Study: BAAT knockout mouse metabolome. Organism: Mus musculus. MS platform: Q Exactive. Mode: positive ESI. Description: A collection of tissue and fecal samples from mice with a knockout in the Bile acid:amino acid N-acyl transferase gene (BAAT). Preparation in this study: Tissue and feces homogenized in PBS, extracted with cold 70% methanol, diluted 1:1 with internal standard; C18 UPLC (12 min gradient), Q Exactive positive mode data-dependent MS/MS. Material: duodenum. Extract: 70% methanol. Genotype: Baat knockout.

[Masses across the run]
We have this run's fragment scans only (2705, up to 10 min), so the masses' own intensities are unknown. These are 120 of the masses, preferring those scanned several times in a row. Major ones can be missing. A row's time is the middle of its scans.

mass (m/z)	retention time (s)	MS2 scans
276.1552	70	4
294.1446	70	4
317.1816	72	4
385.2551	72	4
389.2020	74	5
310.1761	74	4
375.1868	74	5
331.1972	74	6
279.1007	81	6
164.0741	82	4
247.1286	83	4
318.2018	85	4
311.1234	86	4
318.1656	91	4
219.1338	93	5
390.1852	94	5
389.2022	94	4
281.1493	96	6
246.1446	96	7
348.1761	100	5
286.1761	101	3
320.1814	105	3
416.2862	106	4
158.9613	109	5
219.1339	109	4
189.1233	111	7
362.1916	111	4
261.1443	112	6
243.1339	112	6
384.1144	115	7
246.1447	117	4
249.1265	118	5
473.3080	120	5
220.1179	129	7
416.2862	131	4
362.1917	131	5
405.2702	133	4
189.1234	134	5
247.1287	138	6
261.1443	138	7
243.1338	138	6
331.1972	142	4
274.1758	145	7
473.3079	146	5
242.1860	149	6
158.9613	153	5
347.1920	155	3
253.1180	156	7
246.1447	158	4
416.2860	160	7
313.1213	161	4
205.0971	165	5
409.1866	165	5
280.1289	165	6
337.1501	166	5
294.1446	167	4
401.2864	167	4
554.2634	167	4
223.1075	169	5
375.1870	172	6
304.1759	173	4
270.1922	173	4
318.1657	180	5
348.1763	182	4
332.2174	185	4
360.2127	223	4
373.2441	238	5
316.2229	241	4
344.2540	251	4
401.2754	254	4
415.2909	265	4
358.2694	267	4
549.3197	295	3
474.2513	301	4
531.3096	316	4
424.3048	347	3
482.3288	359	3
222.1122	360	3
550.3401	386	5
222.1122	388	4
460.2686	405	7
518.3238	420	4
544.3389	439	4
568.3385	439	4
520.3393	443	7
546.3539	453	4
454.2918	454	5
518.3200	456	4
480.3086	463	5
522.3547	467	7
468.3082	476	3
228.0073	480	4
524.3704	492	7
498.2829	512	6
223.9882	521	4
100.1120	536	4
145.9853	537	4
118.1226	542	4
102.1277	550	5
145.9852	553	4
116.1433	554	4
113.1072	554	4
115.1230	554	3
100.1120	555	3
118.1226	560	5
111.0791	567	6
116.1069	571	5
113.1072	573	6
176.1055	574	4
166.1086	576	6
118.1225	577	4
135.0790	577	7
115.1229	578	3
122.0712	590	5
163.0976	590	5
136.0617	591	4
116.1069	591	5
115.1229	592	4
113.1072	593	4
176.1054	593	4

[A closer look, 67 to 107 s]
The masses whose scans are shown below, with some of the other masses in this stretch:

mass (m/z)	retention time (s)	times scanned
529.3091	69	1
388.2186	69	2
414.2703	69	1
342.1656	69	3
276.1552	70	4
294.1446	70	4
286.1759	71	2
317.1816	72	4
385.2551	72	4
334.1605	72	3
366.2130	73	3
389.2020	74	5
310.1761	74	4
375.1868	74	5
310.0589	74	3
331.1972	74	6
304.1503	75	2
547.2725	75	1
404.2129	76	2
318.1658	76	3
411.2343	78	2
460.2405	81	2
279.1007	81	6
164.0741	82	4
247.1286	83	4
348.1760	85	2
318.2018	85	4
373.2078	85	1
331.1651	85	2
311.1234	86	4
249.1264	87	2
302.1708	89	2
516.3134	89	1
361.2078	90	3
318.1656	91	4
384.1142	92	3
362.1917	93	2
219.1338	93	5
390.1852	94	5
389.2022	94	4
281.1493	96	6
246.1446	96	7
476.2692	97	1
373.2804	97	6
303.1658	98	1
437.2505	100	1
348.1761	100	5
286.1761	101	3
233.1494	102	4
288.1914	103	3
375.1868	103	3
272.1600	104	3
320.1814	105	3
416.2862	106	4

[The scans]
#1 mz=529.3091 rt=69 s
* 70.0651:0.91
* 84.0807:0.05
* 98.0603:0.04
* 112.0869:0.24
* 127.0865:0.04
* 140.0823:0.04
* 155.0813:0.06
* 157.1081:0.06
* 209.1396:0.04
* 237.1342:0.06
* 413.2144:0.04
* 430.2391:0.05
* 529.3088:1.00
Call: Ion C22H41N8O7+, likely [M+H]+ of C22H40N8O7; structure open. (p = 0.98).
Fragment ions: 70.0651 C4H8N+; 84.0807 C5H10N+; 98.0603 C5H8NO+; 112.0869 C5H10N3+; 127.0865 C6H11N2O+; 140.0823 C6H10N3O+; 155.0813 C7H11N2O2+; 157.1081 C6H13N4O+; 209.1396 C10H17N4O+; 237.1342 C11H17N4O2+; 413.2144 C17H29N6O6+; 430.2391 C17H32N7O6+ (loss of C5H9NO); 529.3088 C22H41N8O7+ precursor
Chance of each structure for C22H40N8O7 [M+H]+: CC(C)C(NC(=O)C(NC(=O)CNC(=O)C1CCCN1C(=O)C(N)CCCNC(=N)N)C(C)O)C(=O)O (in silico) (11%); none of these (89%)

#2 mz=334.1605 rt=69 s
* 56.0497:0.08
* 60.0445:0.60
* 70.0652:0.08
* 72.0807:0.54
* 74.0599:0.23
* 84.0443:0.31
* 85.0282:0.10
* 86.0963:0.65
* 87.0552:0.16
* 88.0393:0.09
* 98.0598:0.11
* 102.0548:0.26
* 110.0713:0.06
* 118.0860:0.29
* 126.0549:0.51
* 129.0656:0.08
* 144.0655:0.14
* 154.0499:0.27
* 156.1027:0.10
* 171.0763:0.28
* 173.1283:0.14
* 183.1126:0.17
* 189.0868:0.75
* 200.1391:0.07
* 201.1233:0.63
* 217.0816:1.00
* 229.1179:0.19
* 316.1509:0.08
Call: Ion C13H24N3O7+, likely [M+H]+ of C13H23N3O7; structure open. (p = 0.99).
Fragment ions: 56.0497 C3H6N+; 60.0445 C2H6NO+; 70.0652 C4H8N+; 72.0807 C4H10N+; 74.0599 C3H8NO+; 84.0443 C4H6NO+; 85.0282 C4H5O2+; 86.0963 C5H12N+; 87.0552 C3H7N2O+; 88.0393 C3H6NO2+; 98.0598 C5H8NO+; 102.0548 C4H8NO2+; 110.0713 C5H8N3+; 118.0860 C5H12NO2+; 126.0549 C6H8NO2+; 129.0656 C5H9N2O2+; 144.0655 C6H10NO3+; 154.0499 C7H8NO3+; 156.1027 C8H14NO2+; 171.0763 C7H11N2O3+; 173.1283 C8H17N2O2+; 183.1126 C9H15N2O2+; 189.0868 C7H13N2O4+; 200.1391 C9H18N3O2+; 201.1233 C9H17N2O3+; 217.0816 C8H13N2O5+; 229.1179 C10H17N2O4+; 316.1509 C13H22N3O6+ (loss of H2O)
Chance of each structure for C13H23N3O7 [M+H]+: Ser-Glu-Val, CC(C)C(NC(=O)C(CCC(=O)O)NC(=O)C(N)CO)C(=O)O (11%); Glu-Val-Ser, CC(C)C(NC(=O)C(N)CCC(=O)O)C(=O)NC(CO)C(=O)O (3%); none of these (86%)

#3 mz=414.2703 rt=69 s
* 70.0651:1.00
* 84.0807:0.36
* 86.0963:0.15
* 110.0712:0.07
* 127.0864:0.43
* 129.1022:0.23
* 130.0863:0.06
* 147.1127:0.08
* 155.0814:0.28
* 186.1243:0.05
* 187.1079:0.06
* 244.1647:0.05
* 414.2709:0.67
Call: Ion C19H36N5O5+, likely [M+H]+ of C19H35N5O5; structure open. (p = 1.00).
Fragment ions: 70.0651 C4H8N+; 84.0807 C5H10N+; 86.0963 C5H12N+; 110.0712 C5H8N3+; 127.0864 C6H11N2O+; 129.1022 C6H13N2O+; 130.0863 C6H12NO2+; 147.1127 C6H15N2O2+; 155.0814 C7H11N2O2+; 186.1243 C8H16N3O2+; 187.1079 C8H15N2O3+; 244.1647 C11H22N3O3+; 414.2709 C19H36N5O5+ precursor
Chance of each structure for C19H35N5O5 [M+H]+: CC(C)CC(N)C(=O)NCC(=O)N1CCCC1C(=O)NC(CCCCN)C(=O)O (in silico) (11%); CCC(C)C(N)C(=O)NCC(=O)N1CCCC1C(=O)NC(CCCCN)C(=O)O (in silico) (6%); none of these (83%)

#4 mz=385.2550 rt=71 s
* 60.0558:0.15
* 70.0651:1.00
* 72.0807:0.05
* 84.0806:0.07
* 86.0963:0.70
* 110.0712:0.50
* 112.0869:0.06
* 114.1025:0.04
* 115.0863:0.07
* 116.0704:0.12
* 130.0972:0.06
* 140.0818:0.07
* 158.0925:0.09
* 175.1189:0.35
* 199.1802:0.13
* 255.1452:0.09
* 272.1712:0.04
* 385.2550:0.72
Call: Ion C17H33N6O4+, likely [M+H]+ of C17H32N6O4; structure open. (p = 0.97).
Fragment ions: 70.0651 C4H8N+; 72.0807 C4H10N+; 84.0806 C5H10N+; 86.0963 C5H12N+; 110.0712 C5H8N3+; 112.0869 C5H10N3+; 114.1025 C5H12N3+; 115.0863 C5H11N2O+; 116.0704 C5H10NO2+; 130.0972 C5H12N3O+; 140.0818 C6H10N3O+; 158.0925 C6H12N3O2+; 175.1189 C6H15N4O2+; 199.1802 C11H23N2O+; 255.1452 C11H19N4O3+; 272.1712 C11H22N5O3+; 385.2550 C17H33N6O4+ precursor
Chance of each structure for C17H32N6O4 [M+H]+: leucylprolylarginine, CC(C)CC(N)C(=O)N1CCCC1C(=O)NC(CCCN=C(N)N)C(=O)O (18%); Ile-Pro-Arg, CCC(C)C(N)C(=O)N1CCCC1C(=O)NC(CCCN=C(N)N)C(=O)O (12%); none of these (70%)

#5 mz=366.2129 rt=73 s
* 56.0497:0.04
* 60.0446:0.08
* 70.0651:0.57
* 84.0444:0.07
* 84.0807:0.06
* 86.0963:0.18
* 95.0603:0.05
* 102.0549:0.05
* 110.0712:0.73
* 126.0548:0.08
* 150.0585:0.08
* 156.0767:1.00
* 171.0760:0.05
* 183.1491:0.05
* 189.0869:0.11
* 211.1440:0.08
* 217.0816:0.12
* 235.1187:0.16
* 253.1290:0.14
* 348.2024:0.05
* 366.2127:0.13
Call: Ion C17H28N5O4+, likely [M+H]+ of C17H27N5O4; structure open. (p = 0.97).
Fragment ions: 56.0497 C3H6N+; 60.0446 C2H6NO+; 70.0651 C4H8N+; 84.0444 C4H6NO+; 84.0807 C5H10N+; 86.0963 C5H12N+; 95.0603 C5H7N2+; 102.0549 C4H8NO2+; 110.0712 C5H8N3+; 126.0548 C6H8NO2+; 156.0767 C6H10N3O2+; 171.0760 C7H11N2O3+; 183.1491 C10H19N2O+; 189.0869 C7H13N2O4+; 211.1440 C11H19N2O2+; 235.1187 C11H15N4O2+; 253.1290 C11H17N4O3+; 348.2024 C17H26N5O3+ (loss of H2O); 366.2127 C17H28N5O4+ precursor
Chance of each structure for C17H27N5O4 [M+H]+: CC(C)CC(N)C(=O)N1CCCC1C(=O)NC(Cc1cnc[nH]1)C(=O)O (49%); CCC(C)C(N)C(=O)N1CCCC1C(=O)NC(Cc1cnc[nH]1)C(=O)O (6%); none of these (45%)

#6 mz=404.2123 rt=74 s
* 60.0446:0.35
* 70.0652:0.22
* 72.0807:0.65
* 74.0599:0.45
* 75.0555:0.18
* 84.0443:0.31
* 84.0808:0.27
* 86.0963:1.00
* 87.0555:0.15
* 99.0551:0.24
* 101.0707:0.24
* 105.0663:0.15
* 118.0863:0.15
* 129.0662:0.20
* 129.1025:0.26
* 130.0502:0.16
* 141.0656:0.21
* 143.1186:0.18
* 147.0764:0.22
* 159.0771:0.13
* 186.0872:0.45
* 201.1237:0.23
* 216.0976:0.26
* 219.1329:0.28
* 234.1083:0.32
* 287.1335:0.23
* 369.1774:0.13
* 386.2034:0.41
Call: Ion C16H30N5O7+, likely [M+H]+ of C16H29N5O7; structure open. (p = 0.94).
Fragment ions: 60.0446 C2H6NO+; 70.0652 C4H8N+; 72.0807 C4H10N+; 74.0599 C3H8NO+; 75.0555 C2H7N2O+; 84.0443 C4H6NO+; 84.0808 C5H10N+; 86.0963 C5H12N+; 87.0555 C3H7N2O+; 99.0551 C4H7N2O+; 101.0707 C4H9N2O+; 105.0663 C3H9N2O2+; 118.0863 C5H12NO2+; 129.0662 C5H9N2O2+; 129.1025 C6H13N2O+; 130.0502 C5H8NO3+; 141.0656 C6H9N2O2+; 143.1186 C7H15N2O+; 147.0764 C5H11N2O3+; 159.0771 C6H11N2O3+; 186.0872 C7H12N3O3+; 201.1237 C9H17N2O3+; 216.0976 C8H14N3O4+; 219.1329 C9H19N2O4+; 234.1083 C8H16N3O5+; 369.1774 C16H25N4O6+ (loss of H2O + NH3); 386.2034 C16H28N5O6+ (loss of H2O)

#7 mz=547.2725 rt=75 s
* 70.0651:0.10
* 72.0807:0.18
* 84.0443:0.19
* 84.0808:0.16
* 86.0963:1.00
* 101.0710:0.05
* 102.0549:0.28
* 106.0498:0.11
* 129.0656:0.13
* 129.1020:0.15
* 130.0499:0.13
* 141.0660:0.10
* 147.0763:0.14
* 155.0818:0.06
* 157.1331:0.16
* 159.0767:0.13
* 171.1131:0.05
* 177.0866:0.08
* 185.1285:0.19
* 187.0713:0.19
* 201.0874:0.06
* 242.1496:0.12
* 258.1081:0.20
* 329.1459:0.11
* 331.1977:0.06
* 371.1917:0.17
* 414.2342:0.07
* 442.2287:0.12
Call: Ion C22H39N6O10+, likely [M+H]+ of C22H38N6O10; structure open. (p = 0.97).
Fragment ions: 70.0651 C4H8N+; 72.0807 C4H10N+; 84.0443 C4H6NO+; 84.0808 C5H10N+; 86.0963 C5H12N+; 101.0710 C4H9N2O+; 102.0549 C4H8NO2+; 106.0498 C3H8NO3+; 129.0656 C5H9N2O2+; 129.1020 C6H13N2O+; 130.0499 C5H8NO3+; 141.0660 C6H9N2O2+; 147.0763 C5H11N2O3+; 155.0818 C7H11N2O2+; 157.1331 C8H17N2O+; 159.0767 C6H11N2O3+; 171.1131 C8H15N2O2+; 177.0866 C6H13N2O4+; 185.1285 C9H17N2O2+; 187.0713 C7H11N2O4+; 242.1496 C11H20N3O3+; 258.1081 C10H16N3O5+; 329.1459 C13H21N4O6+; 331.1977 C14H27N4O5+; 442.2287 C19H32N5O7+

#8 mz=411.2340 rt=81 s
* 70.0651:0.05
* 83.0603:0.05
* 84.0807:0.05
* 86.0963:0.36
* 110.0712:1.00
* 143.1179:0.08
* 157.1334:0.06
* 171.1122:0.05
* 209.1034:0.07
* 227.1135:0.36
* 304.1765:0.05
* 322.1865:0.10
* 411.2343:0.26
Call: Ion C18H31N6O5+, likely [M+H]+ of C18H30N6O5; structure open. (p = 0.97).
Fragment ions: 70.0651 C4H8N+; 83.0603 C4H7N2+; 84.0807 C5H10N+; 86.0963 C5H12N+; 110.0712 C5H8N3+; 143.1179 C7H15N2O+; 157.1334 C8H17N2O+; 171.1122 C8H15N2O2+; 209.1034 C9H13N4O2+; 227.1135 C9H15N4O3+; 304.1765 C15H22N5O2+; 322.1865 C15H24N5O3+ (loss of C3H7NO2); 411.2343 C18H31N6O5+ precursor
Chance of each structure for C18H30N6O5 [M+H]+: CCC(C)C(NC(=O)C(C)N)C(=O)NC(Cc1cnc[nH]1)C(=O)NC(C)C(=O)O (in silico) (8%); CC(C)CC(NC(=O)C(C)N)C(=O)NC(Cc1cnc[nH]1)C(=O)NC(C)C(=O)O (in silico) (5%); none of these (87%)

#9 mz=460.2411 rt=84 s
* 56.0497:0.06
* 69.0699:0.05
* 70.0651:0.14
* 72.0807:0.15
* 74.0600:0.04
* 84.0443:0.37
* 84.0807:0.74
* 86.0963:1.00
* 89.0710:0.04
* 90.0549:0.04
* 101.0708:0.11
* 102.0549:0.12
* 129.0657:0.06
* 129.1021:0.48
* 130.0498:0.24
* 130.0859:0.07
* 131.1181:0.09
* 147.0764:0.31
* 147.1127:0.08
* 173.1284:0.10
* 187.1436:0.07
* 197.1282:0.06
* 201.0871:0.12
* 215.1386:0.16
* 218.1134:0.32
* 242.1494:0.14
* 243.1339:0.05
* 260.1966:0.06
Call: Ion C19H34N5O8+, likely [M+H]+ of C19H33N5O8; structure open. (p = 0.91).
Fragment ions: 56.0497 C3H6N+; 69.0699 C5H9+; 70.0651 C4H8N+; 72.0807 C4H10N+; 74.0600 C3H8NO+; 84.0443 C4H6NO+; 84.0807 C5H10N+; 86.0963 C5H12N+; 89.0710 C3H9N2O+; 90.0549 C3H8NO2+; 101.0708 C4H9N2O+; 102.0549 C4H8NO2+; 129.0657 C5H9N2O2+; 129.1021 C6H13N2O+; 130.0498 C5H8NO3+; 130.0859 C6H12NO2+; 131.1181 C6H15N2O+; 147.0764 C5H11N2O3+; 147.1127 C6H15N2O2+; 173.1284 C8H17N2O2+; 187.1436 C9H19N2O2+; 197.1282 C10H17N2O2+; 201.0871 C8H13N2O4+; 215.1386 C10H19N2O3+; 218.1134 C8H16N3O4+; 242.1494 C11H20N3O3+; 243.1339 C11H19N2O4+; 260.1966 C12H26N3O3+

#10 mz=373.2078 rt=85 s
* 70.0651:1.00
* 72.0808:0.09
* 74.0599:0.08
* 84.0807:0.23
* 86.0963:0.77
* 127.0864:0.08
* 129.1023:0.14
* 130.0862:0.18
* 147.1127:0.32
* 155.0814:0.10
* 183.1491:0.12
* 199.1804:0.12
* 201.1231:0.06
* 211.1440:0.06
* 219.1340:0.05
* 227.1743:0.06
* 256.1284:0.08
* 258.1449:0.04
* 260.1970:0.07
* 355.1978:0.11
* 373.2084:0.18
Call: Ion C16H29N4O6+, likely [M+H]+ of C16H28N4O6; structure open. (p = 0.96).
Fragment ions: 70.0651 C4H8N+; 72.0808 C4H10N+; 74.0599 C3H8NO+; 84.0807 C5H10N+; 86.0963 C5H12N+; 127.0864 C6H11N2O+; 129.1023 C6H13N2O+; 130.0862 C6H12NO2+; 147.1127 C6H15N2O2+; 155.0814 C7H11N2O2+; 183.1491 C10H19N2O+; 199.1804 C11H23N2O+; 201.1231 C9H17N2O3+; 211.1440 C11H19N2O2+; 219.1340 C9H19N2O4+; 227.1743 C12H23N2O2+; 256.1284 C11H18N3O4+; 258.1449 C11H20N3O4+; 260.1970 C12H26N3O3+; 355.1978 C16H27N4O5+ (loss of H2O); 373.2084 C16H29N4O6+ precursor
Chance of each structure for C16H28N4O6 [M+H]+: CCC(C)C(NC(=O)C1CCCN1)C(=O)NCC(=O)NC(CO)C(=O)O (in silico) (11%); CC(C)CC(NC(=O)C1CCCN1)C(=O)NCC(=O)NC(CO)C(=O)O (in silico) (3%); none of these (86%)

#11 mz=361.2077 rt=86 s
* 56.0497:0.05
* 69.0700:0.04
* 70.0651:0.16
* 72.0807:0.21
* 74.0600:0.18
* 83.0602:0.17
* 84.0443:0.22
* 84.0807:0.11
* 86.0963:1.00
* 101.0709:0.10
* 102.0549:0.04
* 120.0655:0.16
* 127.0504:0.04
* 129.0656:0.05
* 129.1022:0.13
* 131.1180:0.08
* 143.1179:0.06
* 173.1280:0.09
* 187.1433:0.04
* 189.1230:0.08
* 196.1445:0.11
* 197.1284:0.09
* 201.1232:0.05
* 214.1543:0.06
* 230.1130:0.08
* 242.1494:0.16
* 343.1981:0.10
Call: Ion C15H29N4O6+, likely [M+H]+ of C15H28N4O6; structure open. (p = 0.98).
Fragment ions: 56.0497 C3H6N+; 69.0700 C5H9+; 70.0651 C4H8N+; 72.0807 C4H10N+; 74.0600 C3H8NO+; 83.0602 C4H7N2+; 84.0443 C4H6NO+; 84.0807 C5H10N+; 86.0963 C5H12N+; 101.0709 C4H9N2O+; 102.0549 C4H8NO2+; 120.0655 C4H10NO3+; 127.0504 C5H7N2O2+; 129.0656 C5H9N2O2+; 129.1022 C6H13N2O+; 131.1180 C6H15N2O+; 143.1179 C7H15N2O+; 173.1280 C8H17N2O2+; 187.1433 C9H19N2O2+; 189.1230 C8H17N2O3+; 196.1445 C10H18N3O+; 197.1284 C10H17N2O2+; 201.1232 C9H17N2O3+; 214.1543 C10H20N3O2+; 230.1130 C9H16N3O4+; 242.1494 C11H20N3O3+; 343.1981 C15H27N4O5+ (loss of H2O)

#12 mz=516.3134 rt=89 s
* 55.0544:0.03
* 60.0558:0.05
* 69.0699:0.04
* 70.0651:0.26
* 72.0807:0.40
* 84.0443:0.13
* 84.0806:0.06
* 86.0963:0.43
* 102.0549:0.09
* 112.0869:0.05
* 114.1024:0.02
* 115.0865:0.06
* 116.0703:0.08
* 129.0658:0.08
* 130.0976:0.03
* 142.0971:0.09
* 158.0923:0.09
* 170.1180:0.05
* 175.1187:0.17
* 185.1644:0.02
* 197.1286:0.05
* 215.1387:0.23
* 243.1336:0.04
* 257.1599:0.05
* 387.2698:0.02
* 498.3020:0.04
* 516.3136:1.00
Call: Ion C22H42N7O7+, likely [M+H]+ of C22H41N7O7; structure open. (p = 0.99). Likely class: Polypeptides.
Fragment ions: 55.0544 C4H7+; 69.0699 C5H9+; 70.0651 C4H8N+; 72.0807 C4H10N+; 84.0443 C4H6NO+; 84.0806 C5H10N+; 86.0963 C5H12N+; 102.0549 C4H8NO2+; 112.0869 C5H10N3+; 114.1024 C5H12N3+; 115.0865 C5H11N2O+; 116.0703 C5H10NO2+; 129.0658 C5H9N2O2+; 130.0976 C5H12N3O+; 142.0971 C6H12N3O+; 158.0923 C6H12N3O2+; 170.1180 C9H16NO2+; 175.1187 C6H15N4O2+; 185.1644 C10H21N2O+; 197.1286 C10H17N2O2+; 215.1387 C10H19N2O3+; 243.1336 C11H19N2O4+; 257.1599 C11H21N4O3+; 387.2698 C17H35N6O4+; 498.3020 C22H40N7O6+ (loss of H2O); 516.3136 C22H42N7O7+ precursor
Chance of each structure for C22H41N7O7 [M+H]+: CCC(C)C(NC(=O)C(N)CCC(=O)O)C(=O)NC(C(=O)NC(CCCNC(=N)N)C(=O)O)C(C)C (in silico) (9%); CC(C)CC(NC(=O)C(N)CCC(=O)O)C(=O)NC(C(=O)NC(CCCNC(=N)N)C(=O)O)C(C)C (in silico) (3%); none of these (88%)

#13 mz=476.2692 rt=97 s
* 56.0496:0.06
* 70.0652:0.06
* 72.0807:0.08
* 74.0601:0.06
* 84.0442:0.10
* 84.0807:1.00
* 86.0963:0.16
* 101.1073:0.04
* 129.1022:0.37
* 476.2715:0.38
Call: Composition C20H38N5O8+; not identified further. (p = 0.96).
Fragment ions: 56.0496 C3H6N+; 70.0652 C4H8N+; 72.0807 C4H10N+; 74.0601 C3H8NO+; 84.0442 C4H6NO+; 84.0807 C5H10N+; 86.0963 C5H12N+; 101.1073 C5H13N2+; 129.1022 C6H13N2O+; 476.2715 C20H38N5O8+ precursor

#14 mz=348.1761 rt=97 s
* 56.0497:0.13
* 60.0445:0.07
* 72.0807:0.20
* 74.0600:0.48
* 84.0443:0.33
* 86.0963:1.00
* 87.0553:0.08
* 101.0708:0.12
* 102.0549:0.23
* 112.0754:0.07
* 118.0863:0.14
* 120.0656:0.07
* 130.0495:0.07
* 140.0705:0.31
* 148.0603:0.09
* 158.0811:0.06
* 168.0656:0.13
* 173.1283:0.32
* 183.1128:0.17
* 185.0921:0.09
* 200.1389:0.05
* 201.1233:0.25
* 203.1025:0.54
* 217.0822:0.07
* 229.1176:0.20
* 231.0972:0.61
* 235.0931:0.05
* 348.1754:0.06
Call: Ion C14H26N3O7+, likely [M+H]+ of C14H25N3O7; structure open. (p = 0.99).
Fragment ions: 56.0497 C3H6N+; 60.0445 C2H6NO+; 72.0807 C4H10N+; 74.0600 C3H8NO+; 84.0443 C4H6NO+; 86.0963 C5H12N+; 87.0553 C3H7N2O+; 101.0708 C4H9N2O+; 102.0549 C4H8NO2+; 112.0754 C6H10NO+; 118.0863 C5H12NO2+; 120.0656 C4H10NO3+; 130.0495 C5H8NO3+; 140.0705 C7H10NO2+; 148.0603 C5H10NO4+; 158.0811 C7H12NO3+; 168.0656 C8H10NO3+; 173.1283 C8H17N2O2+; 183.1128 C9H15N2O2+; 185.0921 C8H13N2O3+; 200.1389 C9H18N3O2+; 201.1233 C9H17N2O3+; 203.1025 C8H15N2O4+; 217.0822 C8H13N2O5+; 229.1176 C10H17N2O4+; 231.0972 C9H15N2O5+; 235.0931 C8H15N2O6+; 348.1754 C14H26N3O7+ precursor

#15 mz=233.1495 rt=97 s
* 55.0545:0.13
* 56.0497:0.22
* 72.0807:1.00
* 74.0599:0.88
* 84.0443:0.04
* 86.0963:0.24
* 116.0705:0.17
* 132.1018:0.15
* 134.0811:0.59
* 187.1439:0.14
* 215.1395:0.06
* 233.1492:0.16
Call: Ion C10H21N2O4+, likely [M+H]+ of C10H20N2O4; structure open. (p = 0.97). Likely class: Carboxylic acids and derivatives.
Fragment ions: 55.0545 C4H7+; 56.0497 C3H6N+; 72.0807 C4H10N+; 74.0599 C3H8NO+; 84.0443 C4H6NO+; 86.0963 C5H12N+; 116.0705 C5H10NO2+; 132.1018 C6H14NO2+; 134.0811 C5H12NO3+ (loss of C5H9NO); 187.1439 C9H19N2O2+ (loss of CH2O2); 215.1395 C10H19N2O3+ (loss of H2O); 233.1492 C10H21N2O4+ precursor
Chance of each structure for C10H20N2O4 [M+H]+: COC(=O)C(NC(=O)C(N)C(C)C)C(C)O (in silico) (20%); none of these (80%)

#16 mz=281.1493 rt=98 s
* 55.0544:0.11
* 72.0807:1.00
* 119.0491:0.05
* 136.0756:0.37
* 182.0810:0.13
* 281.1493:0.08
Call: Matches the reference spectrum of Val-Tyr. Formula C14H20N2O4, ion [M+H]+, structure CC(C)C(N)C(=O)NC(Cc1ccc(O)cc1)C(=O)O.
Fragment ions: 55.0544 C4H7+; 72.0807 C4H10N+ valine immonium; 119.0491 C8H7O+; 136.0756 C8H10NO+ tyrosine immonium; 182.0810 C9H12NO3+ from *NC(Cc1ccc(O)cc1)C(=O)O; 281.1493 C14H21N2O4+ precursor

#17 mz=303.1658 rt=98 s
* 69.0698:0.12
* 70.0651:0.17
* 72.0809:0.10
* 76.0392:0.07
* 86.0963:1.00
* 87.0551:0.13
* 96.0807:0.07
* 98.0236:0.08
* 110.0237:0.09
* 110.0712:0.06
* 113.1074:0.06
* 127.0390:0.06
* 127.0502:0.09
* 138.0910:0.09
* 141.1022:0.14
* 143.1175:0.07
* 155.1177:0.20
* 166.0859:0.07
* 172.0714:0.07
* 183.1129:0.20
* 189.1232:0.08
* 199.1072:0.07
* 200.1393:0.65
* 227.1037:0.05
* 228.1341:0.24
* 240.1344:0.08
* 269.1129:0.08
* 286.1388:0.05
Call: Ion C12H23N4O5+, likely [M+H]+ of C12H22N4O5; structure open. (p = 1.00).
Fragment ions: 69.0698 C5H9+; 70.0651 C4H8N+; 72.0809 C4H10N+; 76.0392 C2H6NO2+; 86.0963 C5H12N+; 87.0551 C3H7N2O+; 96.0807 C6H10N+; 98.0236 C4H4NO2+; 110.0237 C5H4NO2+; 110.0712 C5H8N3+; 113.1074 C6H13N2+; 127.0390 C6H7O3+; 127.0502 C5H7N2O2+; 138.0910 C8H12NO+; 141.1022 C7H13N2O+; 143.1175 C7H15N2O+; 155.1177 C8H15N2O+; 166.0859 C9H12NO2+; 172.0714 C6H10N3O3+; 183.1129 C9H15N2O2+; 189.1232 C8H17N2O3+; 199.1072 C9H15N2O3+; 200.1393 C9H18N3O2+; 228.1341 C10H18N3O3+ (loss of C2H5NO2); 240.1344 C11H18N3O3+ (loss of CH5NO2); 286.1388 C12H20N3O5+ (loss of NH3)
Chance of each structure for C12H22N4O5 [M+H]+: Asn-Ile-Gly, CCC(C)C(NC(=O)C(N)CC(N)=O)C(=O)NCC(=O)O (7%); Asn-Leu-Gly, CC(C)CC(NC(=O)C(N)CC(N)=O)C(=O)NCC(=O)O (3%); none of these (90%)

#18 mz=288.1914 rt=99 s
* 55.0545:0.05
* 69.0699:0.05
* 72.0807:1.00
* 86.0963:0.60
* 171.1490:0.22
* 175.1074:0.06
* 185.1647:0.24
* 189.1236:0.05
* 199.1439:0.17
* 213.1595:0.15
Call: Ion C13H26N3O4+, likely [M+H]+ of C13H25N3O4; structure open. (p = 0.99).
Fragment ions: 55.0545 C4H7+; 69.0699 C5H9+; 72.0807 C4H10N+; 86.0963 C5H12N+; 171.1490 C9H19N2O+; 175.1074 C7H15N2O3+; 185.1647 C10H21N2O+; 189.1236 C8H17N2O3+ (loss of C5H9NO); 199.1439 C10H19N2O2+ (loss of C3H7NO2); 213.1595 C11H21N2O2+ (loss of C2H5NO2)
Chance of each structure for C13H25N3O4 [M+H]+: Val-Val-Ala, CC(NC(=O)C(NC(=O)C(N)C(C)C)C(C)C)C(=O)O (27%); Val-Ala-Val, CC(NC(=O)C(N)C(C)C)C(=O)NC(C(=O)O)C(C)C (7%); none of these (66%)

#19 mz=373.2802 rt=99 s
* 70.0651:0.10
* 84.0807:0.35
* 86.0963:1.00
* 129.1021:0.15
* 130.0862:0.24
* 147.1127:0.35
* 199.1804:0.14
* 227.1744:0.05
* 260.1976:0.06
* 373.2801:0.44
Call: [M+H]+, C18H36N4O4, CCC(C)C(N)C(=O)NC(C(=O)NC(CCCCN)C(=O)O)C(C)CC, isoleucylisoleucyllysine [level 2] A positional isomer or stereoisomer could give the same spectrum.
Fragment ions: 70.0651 C4H8N+; 84.0807 C5H10N+; 86.0963 C5H12N+; 129.1021 C6H13N2O+; 130.0862 C6H12NO2+; 147.1127 C6H15N2O2+; 199.1804 C11H23N2O+; 227.1744 C12H23N2O2+; 373.2801 C18H37N4O4+ precursor

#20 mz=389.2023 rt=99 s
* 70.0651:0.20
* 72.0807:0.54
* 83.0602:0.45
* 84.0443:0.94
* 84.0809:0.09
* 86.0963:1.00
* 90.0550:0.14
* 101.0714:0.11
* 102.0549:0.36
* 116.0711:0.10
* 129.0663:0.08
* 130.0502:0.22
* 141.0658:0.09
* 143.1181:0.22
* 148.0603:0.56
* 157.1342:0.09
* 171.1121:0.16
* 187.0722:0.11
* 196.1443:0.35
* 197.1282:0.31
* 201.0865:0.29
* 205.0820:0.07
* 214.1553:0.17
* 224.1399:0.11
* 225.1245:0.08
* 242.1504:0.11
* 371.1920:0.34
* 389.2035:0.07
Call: Ion C16H29N4O7+, likely [M+H]+ of C16H28N4O7; structure open. (p = 0.99). Likely class: Polypeptides.
Fragment ions: 70.0651 C4H8N+; 72.0807 C4H10N+; 83.0602 C4H7N2+; 84.0443 C4H6NO+; 84.0809 C5H10N+; 86.0963 C5H12N+; 90.0550 C3H8NO2+; 101.0714 C4H9N2O+; 102.0549 C4H8NO2+; 116.0711 C5H10NO2+; 129.0663 C5H9N2O2+; 130.0502 C5H8NO3+; 141.0658 C6H9N2O2+; 143.1181 C7H15N2O+; 148.0603 C5H10NO4+; 157.1342 C8H17N2O+; 171.1121 C8H15N2O2+; 187.0722 C7H11N2O4+; 196.1443 C10H18N3O+; 197.1282 C10H17N2O2+; 201.0865 C8H13N2O4+; 205.0820 C7H13N2O5+; 214.1553 C10H20N3O2+; 224.1399 C11H18N3O2+; 242.1504 C11H20N3O3+; 371.1920 C16H27N4O6+ (loss of H2O); 389.2035 C16H29N4O7+ precursor

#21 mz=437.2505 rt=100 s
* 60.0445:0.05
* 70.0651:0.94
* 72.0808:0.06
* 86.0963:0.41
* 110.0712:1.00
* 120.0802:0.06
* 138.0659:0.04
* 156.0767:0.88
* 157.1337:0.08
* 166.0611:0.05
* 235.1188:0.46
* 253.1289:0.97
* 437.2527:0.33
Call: Ion C20H33N6O5+, likely [M+H]+ of C20H32N6O5; structure open. (p = 1.00).
Fragment ions: 60.0445 C2H6NO+; 70.0651 C4H8N+; 72.0808 C4H10N+; 86.0963 C5H12N+; 110.0712 C5H8N3+; 120.0802 C8H10N+; 138.0659 C6H8N3O+; 156.0767 C6H10N3O2+; 157.1337 C8H17N2O+; 166.0611 C7H8N3O2+; 235.1188 C11H15N4O2+; 253.1289 C11H17N4O3+; 437.2527 C20H33N6O5+ precursor
Chance of each structure for C20H32N6O5 [M+H]+: CCC(C)C(NC(=O)C(C)N)C(=O)N1CCCC1C(=O)NC(Cc1cnc[nH]1)C(=O)O (in silico) (8%); CC(C)CC(NC(=O)C(C)N)C(=O)N1CCCC1C(=O)NC(Cc1cnc[nH]1)C(=O)O (in silico) (7%); none of these (85%)

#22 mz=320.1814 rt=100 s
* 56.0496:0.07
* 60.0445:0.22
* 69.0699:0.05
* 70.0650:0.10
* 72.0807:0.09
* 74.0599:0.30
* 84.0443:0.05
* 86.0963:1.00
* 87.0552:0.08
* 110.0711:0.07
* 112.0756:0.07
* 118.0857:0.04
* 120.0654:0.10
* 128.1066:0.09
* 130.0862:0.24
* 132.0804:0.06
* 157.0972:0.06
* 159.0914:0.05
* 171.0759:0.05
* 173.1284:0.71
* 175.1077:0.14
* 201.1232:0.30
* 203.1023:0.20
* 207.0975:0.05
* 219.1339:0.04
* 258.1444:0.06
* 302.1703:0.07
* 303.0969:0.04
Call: Ion C13H26N3O6+, likely [M+H]+ of C13H25N3O6; structure open. (p = 1.00).
Fragment ions: 56.0496 C3H6N+; 60.0445 C2H6NO+; 69.0699 C5H9+; 70.0650 C4H8N+; 72.0807 C4H10N+; 74.0599 C3H8NO+; 84.0443 C4H6NO+; 86.0963 C5H12N+; 87.0552 C3H7N2O+; 110.0711 C5H8N3+; 112.0756 C6H10NO+; 118.0857 C5H12NO2+; 120.0654 C4H10NO3+; 128.1066 C7H14NO+; 130.0862 C6H12NO2+; 132.0804 C9H10N+; 157.0972 C7H13N2O2+; 159.0914 C10H11N2+; 171.0759 C7H11N2O3+; 173.1284 C8H17N2O2+; 175.1077 C7H15N2O3+; 201.1232 C9H17N2O3+; 203.1023 C8H15N2O4+; 207.0975 C7H15N2O5+; 219.1339 C9H19N2O4+; 258.1444 C11H20N3O4+ (loss of C2H6O2); 302.1703 C13H24N3O5+ (loss of H2O)

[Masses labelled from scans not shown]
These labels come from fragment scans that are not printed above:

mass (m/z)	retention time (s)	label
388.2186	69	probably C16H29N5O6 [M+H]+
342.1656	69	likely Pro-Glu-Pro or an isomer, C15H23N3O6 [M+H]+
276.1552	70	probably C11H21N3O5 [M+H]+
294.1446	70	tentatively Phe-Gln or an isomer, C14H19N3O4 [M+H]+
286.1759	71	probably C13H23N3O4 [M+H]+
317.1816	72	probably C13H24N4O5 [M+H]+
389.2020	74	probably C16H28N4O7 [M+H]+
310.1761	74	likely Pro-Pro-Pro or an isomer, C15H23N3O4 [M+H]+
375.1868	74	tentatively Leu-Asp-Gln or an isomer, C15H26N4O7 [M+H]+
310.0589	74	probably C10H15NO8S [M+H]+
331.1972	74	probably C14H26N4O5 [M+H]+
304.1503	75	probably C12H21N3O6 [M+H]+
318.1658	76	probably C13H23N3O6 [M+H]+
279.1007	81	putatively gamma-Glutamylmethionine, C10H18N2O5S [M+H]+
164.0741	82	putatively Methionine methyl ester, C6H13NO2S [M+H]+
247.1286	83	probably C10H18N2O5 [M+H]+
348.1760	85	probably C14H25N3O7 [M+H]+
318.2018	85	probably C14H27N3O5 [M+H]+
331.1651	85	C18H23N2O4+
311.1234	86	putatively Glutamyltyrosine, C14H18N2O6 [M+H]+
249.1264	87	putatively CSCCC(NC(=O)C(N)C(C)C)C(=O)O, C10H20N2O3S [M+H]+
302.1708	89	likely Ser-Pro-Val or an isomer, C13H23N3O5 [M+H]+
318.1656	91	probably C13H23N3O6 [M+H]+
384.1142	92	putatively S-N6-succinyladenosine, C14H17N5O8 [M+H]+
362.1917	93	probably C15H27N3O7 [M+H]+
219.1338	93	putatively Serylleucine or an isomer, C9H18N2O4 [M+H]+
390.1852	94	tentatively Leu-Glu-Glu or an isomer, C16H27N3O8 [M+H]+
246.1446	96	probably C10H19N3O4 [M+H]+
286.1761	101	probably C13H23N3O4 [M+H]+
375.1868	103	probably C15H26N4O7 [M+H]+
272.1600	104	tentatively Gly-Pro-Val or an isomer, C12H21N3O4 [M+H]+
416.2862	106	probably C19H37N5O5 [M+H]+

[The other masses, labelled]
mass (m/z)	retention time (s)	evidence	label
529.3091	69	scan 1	probably C22H40N8O7 [M+H]+
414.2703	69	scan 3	probably C19H35N5O5 [M+H]+
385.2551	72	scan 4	probably C17H32N6O4 [M+H]+
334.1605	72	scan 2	probably C13H23N3O7 [M+H]+
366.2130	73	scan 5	probably C17H27N5O4 [M+H]+
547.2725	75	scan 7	probably C22H38N6O10 [M+H]+
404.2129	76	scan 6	probably C16H29N5O7 [M+H]+
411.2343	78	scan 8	probably C18H30N6O5 [M+H]+
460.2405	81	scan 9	probably C19H33N5O8 [M+H]+
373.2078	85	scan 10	probably C16H28N4O6 [M+H]+
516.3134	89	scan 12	probably C22H41N7O7 [M+H]+
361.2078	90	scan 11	probably C15H28N4O6 [M+H]+
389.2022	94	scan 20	probably C16H28N4O7 [M+H]+
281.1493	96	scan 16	putatively Val-Tyr, C14H20N2O4 [M+H]+
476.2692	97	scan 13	C20H38N5O8+
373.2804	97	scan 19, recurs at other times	putatively isoleucylisoleucyllysine or an isomer, C18H36N4O4 [M+H]+ (perhaps background, or a peak's tail)
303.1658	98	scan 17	probably C12H22N4O5 [M+H]+
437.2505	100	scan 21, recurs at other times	probably C20H32N6O5 [M+H]+ (perhaps background, or a peak's tail)
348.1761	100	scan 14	probably C14H25N3O7 [M+H]+
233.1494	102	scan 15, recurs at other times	probably C10H20N2O4 [M+H]+ (perhaps background, or a peak's tail)
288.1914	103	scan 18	probably C13H25N3O4 [M+H]+
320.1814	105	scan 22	probably C13H25N3O6 [M+H]+